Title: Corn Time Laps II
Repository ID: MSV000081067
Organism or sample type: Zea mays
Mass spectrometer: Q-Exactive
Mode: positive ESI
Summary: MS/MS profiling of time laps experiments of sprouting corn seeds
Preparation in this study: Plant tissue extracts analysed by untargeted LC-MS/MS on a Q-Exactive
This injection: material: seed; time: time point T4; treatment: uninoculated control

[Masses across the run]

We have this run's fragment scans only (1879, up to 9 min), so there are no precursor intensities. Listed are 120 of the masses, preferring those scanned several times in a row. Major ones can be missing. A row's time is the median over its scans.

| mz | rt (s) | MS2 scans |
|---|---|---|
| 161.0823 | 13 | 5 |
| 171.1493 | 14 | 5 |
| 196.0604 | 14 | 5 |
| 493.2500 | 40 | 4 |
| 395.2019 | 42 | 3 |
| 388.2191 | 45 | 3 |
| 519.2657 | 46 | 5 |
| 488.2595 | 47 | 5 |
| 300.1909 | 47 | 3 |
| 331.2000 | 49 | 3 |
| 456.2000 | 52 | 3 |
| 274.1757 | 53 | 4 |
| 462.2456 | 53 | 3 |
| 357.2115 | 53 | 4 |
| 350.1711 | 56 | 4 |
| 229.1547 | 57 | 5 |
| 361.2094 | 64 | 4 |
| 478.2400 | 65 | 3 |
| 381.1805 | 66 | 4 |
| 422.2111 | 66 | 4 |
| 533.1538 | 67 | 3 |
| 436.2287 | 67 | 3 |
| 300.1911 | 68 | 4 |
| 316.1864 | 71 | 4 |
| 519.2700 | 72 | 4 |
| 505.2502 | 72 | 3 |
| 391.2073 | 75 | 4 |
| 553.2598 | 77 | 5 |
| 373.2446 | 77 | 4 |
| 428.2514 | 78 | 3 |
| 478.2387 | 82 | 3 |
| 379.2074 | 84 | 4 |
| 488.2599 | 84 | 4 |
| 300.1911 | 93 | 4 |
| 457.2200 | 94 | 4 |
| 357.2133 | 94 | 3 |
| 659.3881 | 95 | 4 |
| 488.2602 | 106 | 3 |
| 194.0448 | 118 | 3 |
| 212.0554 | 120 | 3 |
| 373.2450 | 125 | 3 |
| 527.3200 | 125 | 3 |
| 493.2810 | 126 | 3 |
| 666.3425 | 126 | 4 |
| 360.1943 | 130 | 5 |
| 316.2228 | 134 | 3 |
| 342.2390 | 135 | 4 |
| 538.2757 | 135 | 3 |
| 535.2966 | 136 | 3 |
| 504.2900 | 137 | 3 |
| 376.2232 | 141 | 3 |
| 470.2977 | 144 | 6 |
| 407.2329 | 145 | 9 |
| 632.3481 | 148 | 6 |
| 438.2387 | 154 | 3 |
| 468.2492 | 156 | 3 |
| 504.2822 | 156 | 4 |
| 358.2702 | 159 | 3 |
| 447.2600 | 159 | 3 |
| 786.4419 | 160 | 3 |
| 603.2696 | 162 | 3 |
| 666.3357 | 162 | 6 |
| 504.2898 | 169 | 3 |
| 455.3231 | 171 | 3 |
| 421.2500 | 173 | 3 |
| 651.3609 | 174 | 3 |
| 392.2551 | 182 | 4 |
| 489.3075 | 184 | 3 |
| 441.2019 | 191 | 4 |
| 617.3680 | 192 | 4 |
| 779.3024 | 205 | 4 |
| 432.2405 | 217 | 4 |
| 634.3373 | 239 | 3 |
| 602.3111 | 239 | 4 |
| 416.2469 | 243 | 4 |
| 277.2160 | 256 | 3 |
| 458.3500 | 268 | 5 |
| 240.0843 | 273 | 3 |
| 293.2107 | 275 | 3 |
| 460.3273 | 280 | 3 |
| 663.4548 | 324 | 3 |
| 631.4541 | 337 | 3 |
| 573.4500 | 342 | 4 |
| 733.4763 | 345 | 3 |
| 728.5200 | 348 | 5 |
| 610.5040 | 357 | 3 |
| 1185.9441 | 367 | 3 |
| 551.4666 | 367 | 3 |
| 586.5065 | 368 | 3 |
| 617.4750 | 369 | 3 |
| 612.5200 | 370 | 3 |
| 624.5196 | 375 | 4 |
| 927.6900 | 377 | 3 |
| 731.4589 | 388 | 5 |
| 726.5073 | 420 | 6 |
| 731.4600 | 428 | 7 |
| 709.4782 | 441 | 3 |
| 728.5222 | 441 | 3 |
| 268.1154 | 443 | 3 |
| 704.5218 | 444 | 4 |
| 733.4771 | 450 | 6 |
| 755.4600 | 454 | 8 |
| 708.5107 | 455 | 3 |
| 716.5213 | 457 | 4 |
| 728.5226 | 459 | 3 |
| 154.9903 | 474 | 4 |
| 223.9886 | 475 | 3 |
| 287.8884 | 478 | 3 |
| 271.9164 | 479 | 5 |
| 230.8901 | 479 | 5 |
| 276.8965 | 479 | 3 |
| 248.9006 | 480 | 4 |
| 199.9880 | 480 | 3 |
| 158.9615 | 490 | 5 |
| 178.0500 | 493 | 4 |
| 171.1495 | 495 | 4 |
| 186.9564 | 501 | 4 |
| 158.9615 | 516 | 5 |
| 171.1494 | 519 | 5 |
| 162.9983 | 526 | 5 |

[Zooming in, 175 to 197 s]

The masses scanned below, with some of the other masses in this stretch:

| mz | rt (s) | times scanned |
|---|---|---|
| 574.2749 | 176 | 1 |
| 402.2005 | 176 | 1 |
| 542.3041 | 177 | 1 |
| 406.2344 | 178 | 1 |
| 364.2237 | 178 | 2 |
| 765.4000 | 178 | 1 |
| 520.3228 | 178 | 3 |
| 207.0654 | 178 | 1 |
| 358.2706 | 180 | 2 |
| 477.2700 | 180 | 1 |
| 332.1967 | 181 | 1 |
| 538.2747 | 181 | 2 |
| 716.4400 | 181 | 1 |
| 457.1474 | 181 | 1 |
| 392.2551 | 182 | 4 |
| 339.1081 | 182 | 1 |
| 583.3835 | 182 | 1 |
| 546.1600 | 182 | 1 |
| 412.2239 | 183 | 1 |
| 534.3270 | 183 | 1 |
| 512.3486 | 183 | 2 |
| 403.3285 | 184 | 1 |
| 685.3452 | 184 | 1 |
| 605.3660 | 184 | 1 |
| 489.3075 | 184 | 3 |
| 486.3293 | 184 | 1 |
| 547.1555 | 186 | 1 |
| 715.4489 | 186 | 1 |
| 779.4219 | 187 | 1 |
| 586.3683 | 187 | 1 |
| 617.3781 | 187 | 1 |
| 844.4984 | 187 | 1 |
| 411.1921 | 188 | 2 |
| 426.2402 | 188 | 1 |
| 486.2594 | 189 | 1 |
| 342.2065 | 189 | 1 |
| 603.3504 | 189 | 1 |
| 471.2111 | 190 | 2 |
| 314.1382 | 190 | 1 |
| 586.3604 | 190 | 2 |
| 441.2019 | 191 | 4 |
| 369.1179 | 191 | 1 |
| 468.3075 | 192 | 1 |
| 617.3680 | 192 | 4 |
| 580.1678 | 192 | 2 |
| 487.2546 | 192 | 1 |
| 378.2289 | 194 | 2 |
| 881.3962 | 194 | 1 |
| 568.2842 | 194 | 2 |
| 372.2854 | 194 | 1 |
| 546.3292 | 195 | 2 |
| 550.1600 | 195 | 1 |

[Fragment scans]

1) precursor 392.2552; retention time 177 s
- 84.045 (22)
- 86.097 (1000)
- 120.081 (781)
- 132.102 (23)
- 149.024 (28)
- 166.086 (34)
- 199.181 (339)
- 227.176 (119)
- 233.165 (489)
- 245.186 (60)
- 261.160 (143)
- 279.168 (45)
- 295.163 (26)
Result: Ion C21H34N3O4+, likely [M+H]+ of C21H33N3O4; structure open. Estimated probability 0.98.
Fragment ions:
  m/z 86.097 C5H12N+
  m/z 120.081 C8H10N+
  m/z 199.181 C11H23N2O+
  m/z 227.176 C12H23N2O2+
  m/z 233.165 C14H21N2O+
  m/z 245.186 C12H25N2O3+
  m/z 261.160 C15H21N2O2+
Chance of each structure for C21H33N3O4 [M+H]+:
  0.14 Leu-Leu-Phe, CC(C)CC(N)C(=O)NC(CC(C)C)C(=O)NC(Cc1ccccc1)C(=O)O
  0.05 Ile-Leu-Phe, CCC(C)C(N)C(=O)NC(CC(C)C)C(=O)NC(Cc1ccccc1)C(=O)O
  0.04 Ile-Ile-Phe, CCC(C)C(N)C(=O)NC(C(=O)NC(Cc1ccccc1)C(=O)O)C(C)CC
  0.03 Leu-Ile-Phe, CCC(C)C(NC(=O)C(N)CC(C)C)C(=O)NC(Cc1ccccc1)C(=O)O
  0.74 not listed

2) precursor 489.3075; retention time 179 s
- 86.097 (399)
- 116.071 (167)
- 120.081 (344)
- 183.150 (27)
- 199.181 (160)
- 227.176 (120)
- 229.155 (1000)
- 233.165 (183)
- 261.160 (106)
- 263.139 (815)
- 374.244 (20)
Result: Ion formula probably C26H41N4O5+. Estimated probability 0.86.
Fragment ions:
  m/z 86.097 C5H12N+
  m/z 116.071 C5H10NO2+
  m/z 120.081 C8H10N+
  m/z 199.181 C11H23N2O+
  m/z 227.176 C12H23N2O2+
  m/z 229.155 C11H21N2O3+
  m/z 233.165 C14H21N2O+
  m/z 261.160 C15H21N2O2+
  m/z 263.139 C14H19N2O3+

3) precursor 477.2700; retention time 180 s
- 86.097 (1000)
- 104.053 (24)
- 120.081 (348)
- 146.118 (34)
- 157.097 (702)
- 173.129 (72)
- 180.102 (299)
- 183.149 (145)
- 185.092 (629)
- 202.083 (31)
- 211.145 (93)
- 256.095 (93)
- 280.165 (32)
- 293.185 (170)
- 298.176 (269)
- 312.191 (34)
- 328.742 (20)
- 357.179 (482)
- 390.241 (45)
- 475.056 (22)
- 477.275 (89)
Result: Ion C24H37N4O6+, likely [M+H]+ of C24H36N4O6; structure open. Estimated probability 0.74.
Fragment ions:
  m/z 86.097 C5H12N+
  m/z 120.081 C8H10N+
  m/z 157.097 C7H13N2O2+
  m/z 173.129 C8H17N2O2+
  m/z 180.102 C10H14NO2+
  m/z 183.149 C10H19N2O+
  m/z 185.092 C8H13N2O3+
  m/z 211.145 C11H19N2O2+
  m/z 293.185 C16H25N2O3+
  m/z 298.176 C14H24N3O4+
  m/z 477.275 C24H37N4O6+ precursor

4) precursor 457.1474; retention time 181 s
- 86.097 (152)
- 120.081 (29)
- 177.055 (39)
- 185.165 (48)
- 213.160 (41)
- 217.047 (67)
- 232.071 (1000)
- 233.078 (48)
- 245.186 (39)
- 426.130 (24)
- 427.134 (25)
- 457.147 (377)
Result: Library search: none. No confident formula. By mass alone: 86.097 C5H12N+. Often a marker: 86.097 (leucine or isoleucine immonium); isomers are possible.

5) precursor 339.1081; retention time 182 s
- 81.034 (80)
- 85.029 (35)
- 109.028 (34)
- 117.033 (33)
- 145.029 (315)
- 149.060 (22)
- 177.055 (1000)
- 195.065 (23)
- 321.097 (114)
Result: Tentatively HY-N2723, COc1cc(C=CC(=O)OCC2OC(O)C(O)C(O)C2O)ccc1O or a related isomer (C16H20O9, [M+H-H2O]+). Estimated probability 0.51. Class: Cinnamic acids and derivatives.
Fragment ions:
  m/z 81.034 C5H5O+
  m/z 145.029 C9H5O2+
  m/z 177.055 C10H9O3+
  m/z 321.097 C16H17O7+ (loss of H2O)
Chance of each structure for C16H20O9 [M+H-H2O]+:
  0.19 HY-N2723, COc1cc(C=CC(=O)OCC2OC(O)C(O)C(O)C2O)ccc1O
  0.14 Feruloyl Hexoside, COc1cc(C=CC(=O)OC2OC(CO)C(O)C(O)C2O)ccc1O
  0.67 not listed

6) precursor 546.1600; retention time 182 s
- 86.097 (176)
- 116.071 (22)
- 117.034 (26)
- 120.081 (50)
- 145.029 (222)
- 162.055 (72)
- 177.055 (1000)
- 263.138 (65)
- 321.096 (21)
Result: Ion formula probably C26H28NO12+. Estimated probability 0.74.
Fragment ions:
  m/z 86.097 C5H12N+
  m/z 120.081 C8H10N+
  m/z 145.029 C9H5O2+
  m/z 162.055 C9H8NO2+
  m/z 177.055 C10H9O3+

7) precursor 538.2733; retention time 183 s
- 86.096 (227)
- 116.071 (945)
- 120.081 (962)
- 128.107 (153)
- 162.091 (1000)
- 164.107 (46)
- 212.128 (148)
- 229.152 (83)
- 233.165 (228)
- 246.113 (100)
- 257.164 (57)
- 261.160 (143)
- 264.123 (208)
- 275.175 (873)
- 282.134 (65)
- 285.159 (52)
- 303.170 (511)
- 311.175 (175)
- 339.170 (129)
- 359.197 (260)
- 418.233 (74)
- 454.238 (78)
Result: Ion C26H40N3O9+, likely [M+H]+ of C26H39N3O9; structure open. Estimated probability 0.87.
Fragment ions:
  m/z 86.096 C5H12N+
  m/z 116.071 C5H10NO2+
  m/z 120.081 C8H10N+
  m/z 128.107 C7H14NO+
  m/z 162.091 C10H12NO+
  m/z 164.107 C10H14NO+
  m/z 212.128 C11H18NO3+
  m/z 233.165 C14H21N2O+
  m/z 246.113 C14H16NO3+
  m/z 257.164 C16H21N2O+
  m/z 261.160 C15H21N2O2+
  m/z 264.123 C14H18NO4+
  m/z 275.175 C16H23N2O2+
  m/z 282.134 C14H20NO5+
  m/z 285.159 C17H21N2O2+
  m/z 303.170 C17H23N2O3+
  m/z 311.175 C19H23N2O2+
  m/z 359.197 C20H27N2O4+
  m/z 418.233 C22H32N3O5+
Chance of each structure for C26H39N3O9 [M+H]+:
  0.12 CC(C)CC(NC(=O)C(Cc1ccccc1)NCC(=O)C(O)C(O)C(O)CO)C(=O)N1CCCC1C(=O)O (in silico)
  0.03 CC(C)CC(NC(=O)C(Cc1ccccc1)NC1OC(CO)C(O)C(O)C1O)C(=O)N1CCCC1C(=O)O (in silico)
  0.85 not listed

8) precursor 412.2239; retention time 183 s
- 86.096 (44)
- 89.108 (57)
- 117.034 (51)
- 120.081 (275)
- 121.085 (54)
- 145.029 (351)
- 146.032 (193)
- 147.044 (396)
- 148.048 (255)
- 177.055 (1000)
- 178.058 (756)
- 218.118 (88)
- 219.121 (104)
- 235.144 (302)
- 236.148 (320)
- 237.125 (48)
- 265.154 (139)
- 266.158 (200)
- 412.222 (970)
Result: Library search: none. No confident formula. By mass alone: 120.081 C8H10N+, 89.108 C4H13N2+. Often a marker: 120.081 (phenylalanine immonium); isomers are possible.

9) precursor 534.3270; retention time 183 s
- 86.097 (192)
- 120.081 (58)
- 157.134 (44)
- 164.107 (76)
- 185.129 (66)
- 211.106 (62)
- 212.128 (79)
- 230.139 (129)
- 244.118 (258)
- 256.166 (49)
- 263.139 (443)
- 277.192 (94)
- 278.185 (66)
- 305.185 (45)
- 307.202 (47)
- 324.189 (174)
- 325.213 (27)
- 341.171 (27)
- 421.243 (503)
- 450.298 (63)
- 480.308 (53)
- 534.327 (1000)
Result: Ion C25H45N5NaO6+, likely [M+Na]+ of C25H45N5O6; structure open. A better scan would help confirm this. Estimated probability 0.90.
Fragment ions:
  m/z 86.097 C5H12N+
  m/z 120.081 C8H10N+
  m/z 157.134 C8H17N2O+
  m/z 164.107 C10H14NO+
  m/z 211.106 C8H16N2NaO3+
  m/z 212.128 C11H18NO3+
  m/z 450.298 C24H40N3O5+ (loss of CH5N2NaO)
  m/z 480.308 C25H42N3O6+ (loss of H3N2Na)
  m/z 534.327 C25H45N5NaO6+ precursor

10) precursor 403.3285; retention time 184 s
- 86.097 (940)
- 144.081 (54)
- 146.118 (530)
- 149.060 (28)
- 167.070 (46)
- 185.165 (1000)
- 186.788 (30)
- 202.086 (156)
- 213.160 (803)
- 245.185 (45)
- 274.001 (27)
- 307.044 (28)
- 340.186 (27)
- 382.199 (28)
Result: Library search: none. No confident formula. By mass alone: 144.081 C10H10N+, 86.097 C5H12N+. Often a marker: 86.097 (leucine or isoleucine immonium); isomers are possible.

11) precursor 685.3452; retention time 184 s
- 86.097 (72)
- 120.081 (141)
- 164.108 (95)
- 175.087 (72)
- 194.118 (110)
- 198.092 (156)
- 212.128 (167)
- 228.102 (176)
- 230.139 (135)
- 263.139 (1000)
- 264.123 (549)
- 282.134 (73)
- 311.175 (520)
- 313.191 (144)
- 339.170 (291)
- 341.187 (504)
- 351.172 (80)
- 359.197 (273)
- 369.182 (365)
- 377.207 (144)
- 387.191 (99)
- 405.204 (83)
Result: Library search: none. No confident formula. By mass alone: 164.108 C10H14NO+, 120.081 C8H10N+, 86.097 C5H12N+.

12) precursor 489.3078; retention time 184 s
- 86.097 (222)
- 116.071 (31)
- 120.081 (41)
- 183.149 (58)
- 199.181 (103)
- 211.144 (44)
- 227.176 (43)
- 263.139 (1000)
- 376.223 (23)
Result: Ion formula probably C26H41N4O5+. Estimated probability 0.86.
Fragment ions:
  m/z 86.097 C5H12N+
  m/z 120.081 C8H10N+
  m/z 183.149 C10H19N2O+
  m/z 199.181 C11H23N2O+
  m/z 211.144 C11H19N2O2+
  m/z 227.176 C12H23N2O2+
  m/z 263.139 C14H19N2O3+

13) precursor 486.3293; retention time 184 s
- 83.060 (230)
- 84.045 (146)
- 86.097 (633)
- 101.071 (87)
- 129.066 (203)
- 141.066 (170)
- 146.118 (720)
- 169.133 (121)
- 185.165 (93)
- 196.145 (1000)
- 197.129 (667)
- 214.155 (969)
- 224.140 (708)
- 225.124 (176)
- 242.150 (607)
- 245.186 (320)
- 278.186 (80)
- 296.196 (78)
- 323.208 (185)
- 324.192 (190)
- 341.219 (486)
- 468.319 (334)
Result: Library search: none. Tentative formulas, best first: C26H45N3NaO4+, score 0.08. Mass differences fit H2O to 468.319. By mass alone: 141.066 C6H9N2O2+, 129.066 C5H9N2O2+, 101.071 C4H9N2O+, 86.097 C5H12N+, 84.045 C4H6NO+, 83.060 C4H7N2+. Often a marker: 86.097 (leucine or isoleucine immonium); isomers are possible.

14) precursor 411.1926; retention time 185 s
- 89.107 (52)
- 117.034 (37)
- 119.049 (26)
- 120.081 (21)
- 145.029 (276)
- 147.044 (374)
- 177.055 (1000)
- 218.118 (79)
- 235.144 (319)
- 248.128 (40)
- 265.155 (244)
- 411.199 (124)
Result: Likely COc1cc(C=CC(=O)NCCCCNC(=O)C=Cc2ccc(O)cc2)ccc1O (C23H26N2O5, [M+H]+). Estimated probability 0.73.
Fragment ions:
  m/z 89.107 C4H13N2+
  m/z 145.029 C9H5O2+
  m/z 147.044 C9H7O2+ coumaroyl acylium
  m/z 177.055 C10H9O3+ feruloyl acylium
  m/z 218.118 C13H16NO2+ from *CCCCNC(=O)C=Cc1ccc(O)cc1
  m/z 235.144 C13H19N2O2+ from *NCCCCNC(=O)C=Cc1ccc(O)cc1
  m/z 265.155 C14H21N2O3+
Chance of each structure for C23H26N2O5 [M+H]+:
  0.73 COc1cc(C=CC(=O)NCCCCNC(=O)C=Cc2ccc(O)cc2)ccc1O
  0.04 Coumaroyl feruloylputrescine, COc1cc(C=CC(=O)N(CCCCN)C(=O)C=Cc2ccc(O)cc2)ccc1O
  0.23 not listed

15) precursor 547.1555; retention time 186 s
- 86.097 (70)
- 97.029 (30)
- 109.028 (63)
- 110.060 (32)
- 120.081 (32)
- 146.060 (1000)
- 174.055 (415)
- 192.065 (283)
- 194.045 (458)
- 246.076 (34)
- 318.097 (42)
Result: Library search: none. Tentative formulas, best first: C17H33N4O12P2+, score 0.13. By mass alone: 86.097 C5H12N+.

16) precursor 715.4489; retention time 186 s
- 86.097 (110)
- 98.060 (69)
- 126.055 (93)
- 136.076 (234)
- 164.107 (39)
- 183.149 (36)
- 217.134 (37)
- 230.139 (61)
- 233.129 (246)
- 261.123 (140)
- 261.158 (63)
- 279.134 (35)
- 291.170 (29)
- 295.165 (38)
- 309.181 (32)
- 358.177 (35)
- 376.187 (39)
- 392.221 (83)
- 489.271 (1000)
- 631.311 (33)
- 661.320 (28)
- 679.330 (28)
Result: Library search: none. No confident formula. By mass alone: 126.055 C6H8NO2+, 86.097 C5H12N+.

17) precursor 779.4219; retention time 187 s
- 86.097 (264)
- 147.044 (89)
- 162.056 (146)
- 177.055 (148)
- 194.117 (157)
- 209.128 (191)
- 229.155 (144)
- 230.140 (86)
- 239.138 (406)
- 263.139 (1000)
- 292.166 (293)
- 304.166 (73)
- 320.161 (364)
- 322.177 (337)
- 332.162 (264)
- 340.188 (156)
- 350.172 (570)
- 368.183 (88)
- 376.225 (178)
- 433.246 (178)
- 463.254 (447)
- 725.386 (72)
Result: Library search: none. No confident formula. By mass alone: 86.097 C5H12N+. Often a marker: 86.097 (leucine or isoleucine immonium); isomers are possible.

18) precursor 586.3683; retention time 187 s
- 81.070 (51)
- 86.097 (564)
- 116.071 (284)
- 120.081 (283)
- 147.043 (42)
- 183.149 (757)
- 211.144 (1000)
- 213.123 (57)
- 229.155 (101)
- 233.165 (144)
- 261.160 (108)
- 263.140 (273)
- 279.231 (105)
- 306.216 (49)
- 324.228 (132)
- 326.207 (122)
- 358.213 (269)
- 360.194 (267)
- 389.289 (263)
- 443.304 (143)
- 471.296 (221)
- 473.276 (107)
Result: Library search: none. No confident formula. By mass alone: 120.081 C8H10N+, 116.071 C5H10NO2+, 86.097 C5H12N+, 81.070 C6H9+. Often a marker: 120.081 (phenylalanine immonium), 86.097 (leucine or isoleucine immonium); isomers are possible.

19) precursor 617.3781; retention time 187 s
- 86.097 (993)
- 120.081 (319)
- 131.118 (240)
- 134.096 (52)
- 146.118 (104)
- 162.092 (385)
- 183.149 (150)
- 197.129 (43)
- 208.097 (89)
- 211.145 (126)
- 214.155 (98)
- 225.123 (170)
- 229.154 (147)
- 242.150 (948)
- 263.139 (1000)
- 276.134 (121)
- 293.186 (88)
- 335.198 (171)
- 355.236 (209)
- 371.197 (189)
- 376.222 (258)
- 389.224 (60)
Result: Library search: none. No confident formula. By mass alone: 134.096 C9H12N+, 120.081 C8H10N+, 86.097 C5H12N+. Often a marker: 120.081 (phenylalanine immonium), 86.097 (leucine or isoleucine immonium); isomers are possible.

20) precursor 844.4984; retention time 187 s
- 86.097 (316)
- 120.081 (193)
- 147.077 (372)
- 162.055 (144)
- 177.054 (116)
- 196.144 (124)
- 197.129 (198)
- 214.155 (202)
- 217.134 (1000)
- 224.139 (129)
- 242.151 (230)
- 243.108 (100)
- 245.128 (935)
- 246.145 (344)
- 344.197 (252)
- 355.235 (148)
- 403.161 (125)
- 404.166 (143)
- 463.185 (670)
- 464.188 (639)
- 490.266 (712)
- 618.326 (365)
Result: Ion C41H66N9O10+, likely [M+H]+ of C41H65N9O10; structure open. Estimated probability 0.90.
Fragment ions:
  m/z 86.097 C5H12N+
  m/z 120.081 C8H10N+
  m/z 147.077 C5H11N2O3+
  m/z 162.055 C9H8NO2+
  m/z 177.054 C10H9O3+
  m/z 196.144 C10H18N3O+
  m/z 197.129 C10H17N2O2+
  m/z 214.155 C10H20N3O2+
  m/z 217.134 C13H17N2O+
  m/z 224.139 C11H18N3O2+
  m/z 242.151 C11H20N3O3+
  m/z 245.128 C14H17N2O2+
  m/z 344.197 C19H26N3O3+

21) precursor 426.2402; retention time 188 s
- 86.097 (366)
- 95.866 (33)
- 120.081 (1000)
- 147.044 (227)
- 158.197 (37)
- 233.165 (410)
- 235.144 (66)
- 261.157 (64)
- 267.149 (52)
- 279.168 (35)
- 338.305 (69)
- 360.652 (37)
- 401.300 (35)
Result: Ion C24H32N3O4+, likely [M+H]+ of C24H31N3O4; structure open. Estimated probability 0.97. Class: Polypeptides.
Fragment ions:
  m/z 86.097 C5H12N+
  m/z 120.081 C8H10N+
  m/z 147.044 C9H7O2+
  m/z 233.165 C14H21N2O+
  m/z 235.144 C13H19N2O2+
  m/z 267.149 C17H19N2O+
Chance of each structure for C24H31N3O4 [M+H]+:
  0.25 Phe-Leu-Phe, CC(C)CC(NC(=O)C(N)Cc1ccccc1)C(=O)NC(Cc1ccccc1)C(=O)O
  0.14 Leu-Phe-Phe, CC(C)CC(N)C(=O)NC(Cc1ccccc1)C(=O)NC(Cc1ccccc1)C(=O)O
  0.04 Phe-Phe-Leu, CC(C)CC(NC(=O)C(Cc1ccccc1)NC(=O)C(N)Cc1ccccc1)C(=O)O
  0.03 Phe-Ile-Phe, CCC(C)C(NC(=O)C(N)Cc1ccccc1)C(=O)NC(Cc1ccccc1)C(=O)O
  0.54 not listed

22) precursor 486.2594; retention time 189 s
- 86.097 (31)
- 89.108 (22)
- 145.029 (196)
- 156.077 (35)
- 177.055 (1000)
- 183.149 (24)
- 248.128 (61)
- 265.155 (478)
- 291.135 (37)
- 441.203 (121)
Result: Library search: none. Tentative formulas, best first: C26H36N3O6+, score 0.15. Mass differences fit C2H7N to 441.203.

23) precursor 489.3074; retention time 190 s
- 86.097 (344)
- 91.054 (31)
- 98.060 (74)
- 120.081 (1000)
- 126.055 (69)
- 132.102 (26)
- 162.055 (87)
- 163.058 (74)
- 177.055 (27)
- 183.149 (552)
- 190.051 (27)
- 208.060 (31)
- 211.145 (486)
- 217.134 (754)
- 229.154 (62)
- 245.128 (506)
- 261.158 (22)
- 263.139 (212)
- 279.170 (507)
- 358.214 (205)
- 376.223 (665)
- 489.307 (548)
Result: Ion C26H41N4O5+, likely [M+H]+ of C26H40N4O5; structure open. Estimated probability 0.98.
Fragment ions:
  m/z 86.097 C5H12N+
  m/z 98.060 C5H8NO+
  m/z 120.081 C8H10N+
  m/z 126.055 C6H8NO2+
  m/z 162.055 C9H8NO2+
  m/z 183.149 C10H19N2O+
  m/z 211.145 C11H19N2O2+
  m/z 217.134 C13H17N2O+
  m/z 229.154 C11H21N2O3+
  m/z 245.128 C14H17N2O2+
  m/z 263.139 C14H19N2O3+
  m/z 279.170 C15H23N2O3+
  m/z 376.223 C20H30N3O4+
  m/z 489.307 C26H41N4O5+ precursor

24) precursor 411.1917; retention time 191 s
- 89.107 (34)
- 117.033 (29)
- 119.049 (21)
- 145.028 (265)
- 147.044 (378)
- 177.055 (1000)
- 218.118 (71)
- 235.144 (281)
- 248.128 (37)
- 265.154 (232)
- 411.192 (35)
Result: Likely COc1cc(C=CC(=O)NCCCCNC(=O)C=Cc2ccc(O)cc2)ccc1O (C23H26N2O5, [M+H]+). Estimated probability 0.73. Class: Cinnamic acids and derivatives.
Fragment ions:
  m/z 145.028 C9H5O2+
  m/z 147.044 C9H7O2+ coumaroyl acylium
  m/z 177.055 C10H9O3+ feruloyl acylium
  m/z 218.118 C13H16NO2+ from *CCCCNC(=O)C=Cc1ccc(O)cc1
  m/z 235.144 C13H19N2O2+ from *NCCCCNC(=O)C=Cc1ccc(O)cc1
  m/z 265.154 C14H21N2O3+
  m/z 411.192 C23H27N2O5+ precursor
Chance of each structure for C23H26N2O5 [M+H]+:
  0.73 COc1cc(C=CC(=O)NCCCCNC(=O)C=Cc2ccc(O)cc2)ccc1O
  0.04 Coumaroyl feruloylputrescine, COc1cc(C=CC(=O)N(CCCCN)C(=O)C=Cc2ccc(O)cc2)ccc1O
  0.23 not listed

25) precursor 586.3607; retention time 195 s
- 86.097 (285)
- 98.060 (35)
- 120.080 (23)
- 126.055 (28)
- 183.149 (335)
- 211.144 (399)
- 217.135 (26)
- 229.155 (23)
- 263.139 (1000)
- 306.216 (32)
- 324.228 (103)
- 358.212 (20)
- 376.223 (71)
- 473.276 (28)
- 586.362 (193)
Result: Tentatively CC(C)CC(N)C(=O)N1CCCC1C(=O)NC(CC(C)C)C(=O)N1CCCC1C(=O)NC(Cc1ccccc1)C(=O)O or a related isomer (C31H47N5O6, [M+H]+). Estimated probability 0.52.
Fragment ions:
  m/z 86.097 C5H12N+
  m/z 183.149 C10H19N2O+
  m/z 211.144 C11H19N2O2+
  m/z 263.139 C14H19N2O3+
  m/z 324.228 C17H30N3O3+
  m/z 376.223 C20H30N3O4+
  m/z 586.362 C31H48N5O6+ precursor
Chance of each structure for C31H47N5O6 [M+H]+:
  0.34 CC(C)CC(N)C(=O)N1CCCC1C(=O)NC(CC(C)C)C(=O)N1CCCC1C(=O)NC(Cc1ccccc1)C(=O)O
  0.66 not listed

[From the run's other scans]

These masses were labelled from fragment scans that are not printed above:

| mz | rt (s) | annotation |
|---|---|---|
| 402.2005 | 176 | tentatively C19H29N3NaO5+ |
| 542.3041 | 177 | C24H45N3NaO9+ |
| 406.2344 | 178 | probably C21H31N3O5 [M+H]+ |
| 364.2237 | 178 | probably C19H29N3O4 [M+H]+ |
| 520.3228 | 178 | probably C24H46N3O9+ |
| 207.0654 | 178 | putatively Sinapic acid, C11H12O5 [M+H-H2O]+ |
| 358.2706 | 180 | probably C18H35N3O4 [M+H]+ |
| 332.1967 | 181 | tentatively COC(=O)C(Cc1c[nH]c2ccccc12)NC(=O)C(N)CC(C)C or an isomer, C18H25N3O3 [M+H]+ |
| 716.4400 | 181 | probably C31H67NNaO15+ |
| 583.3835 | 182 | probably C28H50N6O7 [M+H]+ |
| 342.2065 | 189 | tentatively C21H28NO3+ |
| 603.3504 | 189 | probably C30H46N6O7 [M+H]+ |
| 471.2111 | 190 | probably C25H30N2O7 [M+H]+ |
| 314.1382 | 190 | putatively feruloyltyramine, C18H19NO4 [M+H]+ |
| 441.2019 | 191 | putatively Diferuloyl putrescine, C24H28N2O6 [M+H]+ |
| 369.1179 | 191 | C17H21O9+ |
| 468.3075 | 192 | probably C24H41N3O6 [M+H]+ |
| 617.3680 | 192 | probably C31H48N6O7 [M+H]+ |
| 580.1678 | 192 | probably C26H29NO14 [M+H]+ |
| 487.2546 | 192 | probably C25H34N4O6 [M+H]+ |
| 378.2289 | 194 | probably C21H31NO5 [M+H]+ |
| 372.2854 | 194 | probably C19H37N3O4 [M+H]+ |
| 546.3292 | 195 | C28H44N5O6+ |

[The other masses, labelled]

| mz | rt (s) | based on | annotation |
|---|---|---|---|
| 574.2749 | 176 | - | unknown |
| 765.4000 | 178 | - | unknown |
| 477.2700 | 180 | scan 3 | probably C24H36N4O6 [M+H]+ |
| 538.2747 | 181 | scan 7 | probably C26H39N3O9 [M+H]+ |
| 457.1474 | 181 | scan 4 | unknown |
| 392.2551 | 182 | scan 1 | probably C21H33N3O4 [M+H]+ |
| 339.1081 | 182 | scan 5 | tentatively HY-N2723 or an isomer, C16H20O9 [M+H-H2O]+ |
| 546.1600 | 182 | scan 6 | tentatively C26H28NO12+ |
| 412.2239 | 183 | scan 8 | unknown |
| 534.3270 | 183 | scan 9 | probably C25H45N5O6 [M+Na]+ |
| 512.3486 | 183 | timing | probably [M+H]+ of the molecule that gives 534.3270 (C25H45N5O6) |
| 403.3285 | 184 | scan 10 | unknown |
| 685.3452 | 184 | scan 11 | unknown |
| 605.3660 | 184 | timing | probably [M+Na]+ of the molecule that gives 583.3835 (C28H50N6O7) |
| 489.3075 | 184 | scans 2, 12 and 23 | probably C26H40N4O5 [M+H]+ |
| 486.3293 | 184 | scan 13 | unknown |
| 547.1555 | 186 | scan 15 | unknown |
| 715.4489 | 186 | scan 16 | unknown |
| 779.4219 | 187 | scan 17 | unknown |
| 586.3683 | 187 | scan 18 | unknown |
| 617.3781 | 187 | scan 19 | unknown |
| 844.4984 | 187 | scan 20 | probably C41H65N9O10 [M+H]+ |
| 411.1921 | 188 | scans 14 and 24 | likely COc1cc(C=CC(=O)NCCCCNC(=O)C=Cc2ccc(O)cc2)ccc1O, C23H26N2O5 [M+H]+ |
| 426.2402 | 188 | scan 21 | probably C24H31N3O4 [M+H]+ |
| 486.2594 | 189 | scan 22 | unknown |
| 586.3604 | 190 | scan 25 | tentatively CC(C)CC(N)C(=O)N1CCCC1C(=O)NC(CC(C)C)C(=O)N1CCCC1C(=O)NC(Cc1ccccc1)C(=O)O or an isomer, C31H47N5O6 [M+H]+ |
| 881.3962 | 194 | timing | probably [2M+H]+ of the molecule that gives 441.2019 (putatively Diferuloyl putrescine) |
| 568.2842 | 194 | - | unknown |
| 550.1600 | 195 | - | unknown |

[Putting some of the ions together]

- At 182 s, 2 masses probably come from one molecule, C28H50N6O7: 583.3835 [M+H]+ and 605.3660 [M+Na]+.
- At 183 s, 2 masses probably come from one molecule, C25H45N5O6: 534.3270 [M+Na]+ and 512.3486 [M+H]+.
- At 191 s, 2 masses probably come from one molecule, putatively Diferuloyl putrescine (C24H28N2O6): 441.2019 [M+H]+ and 881.3962 [2M+H]+.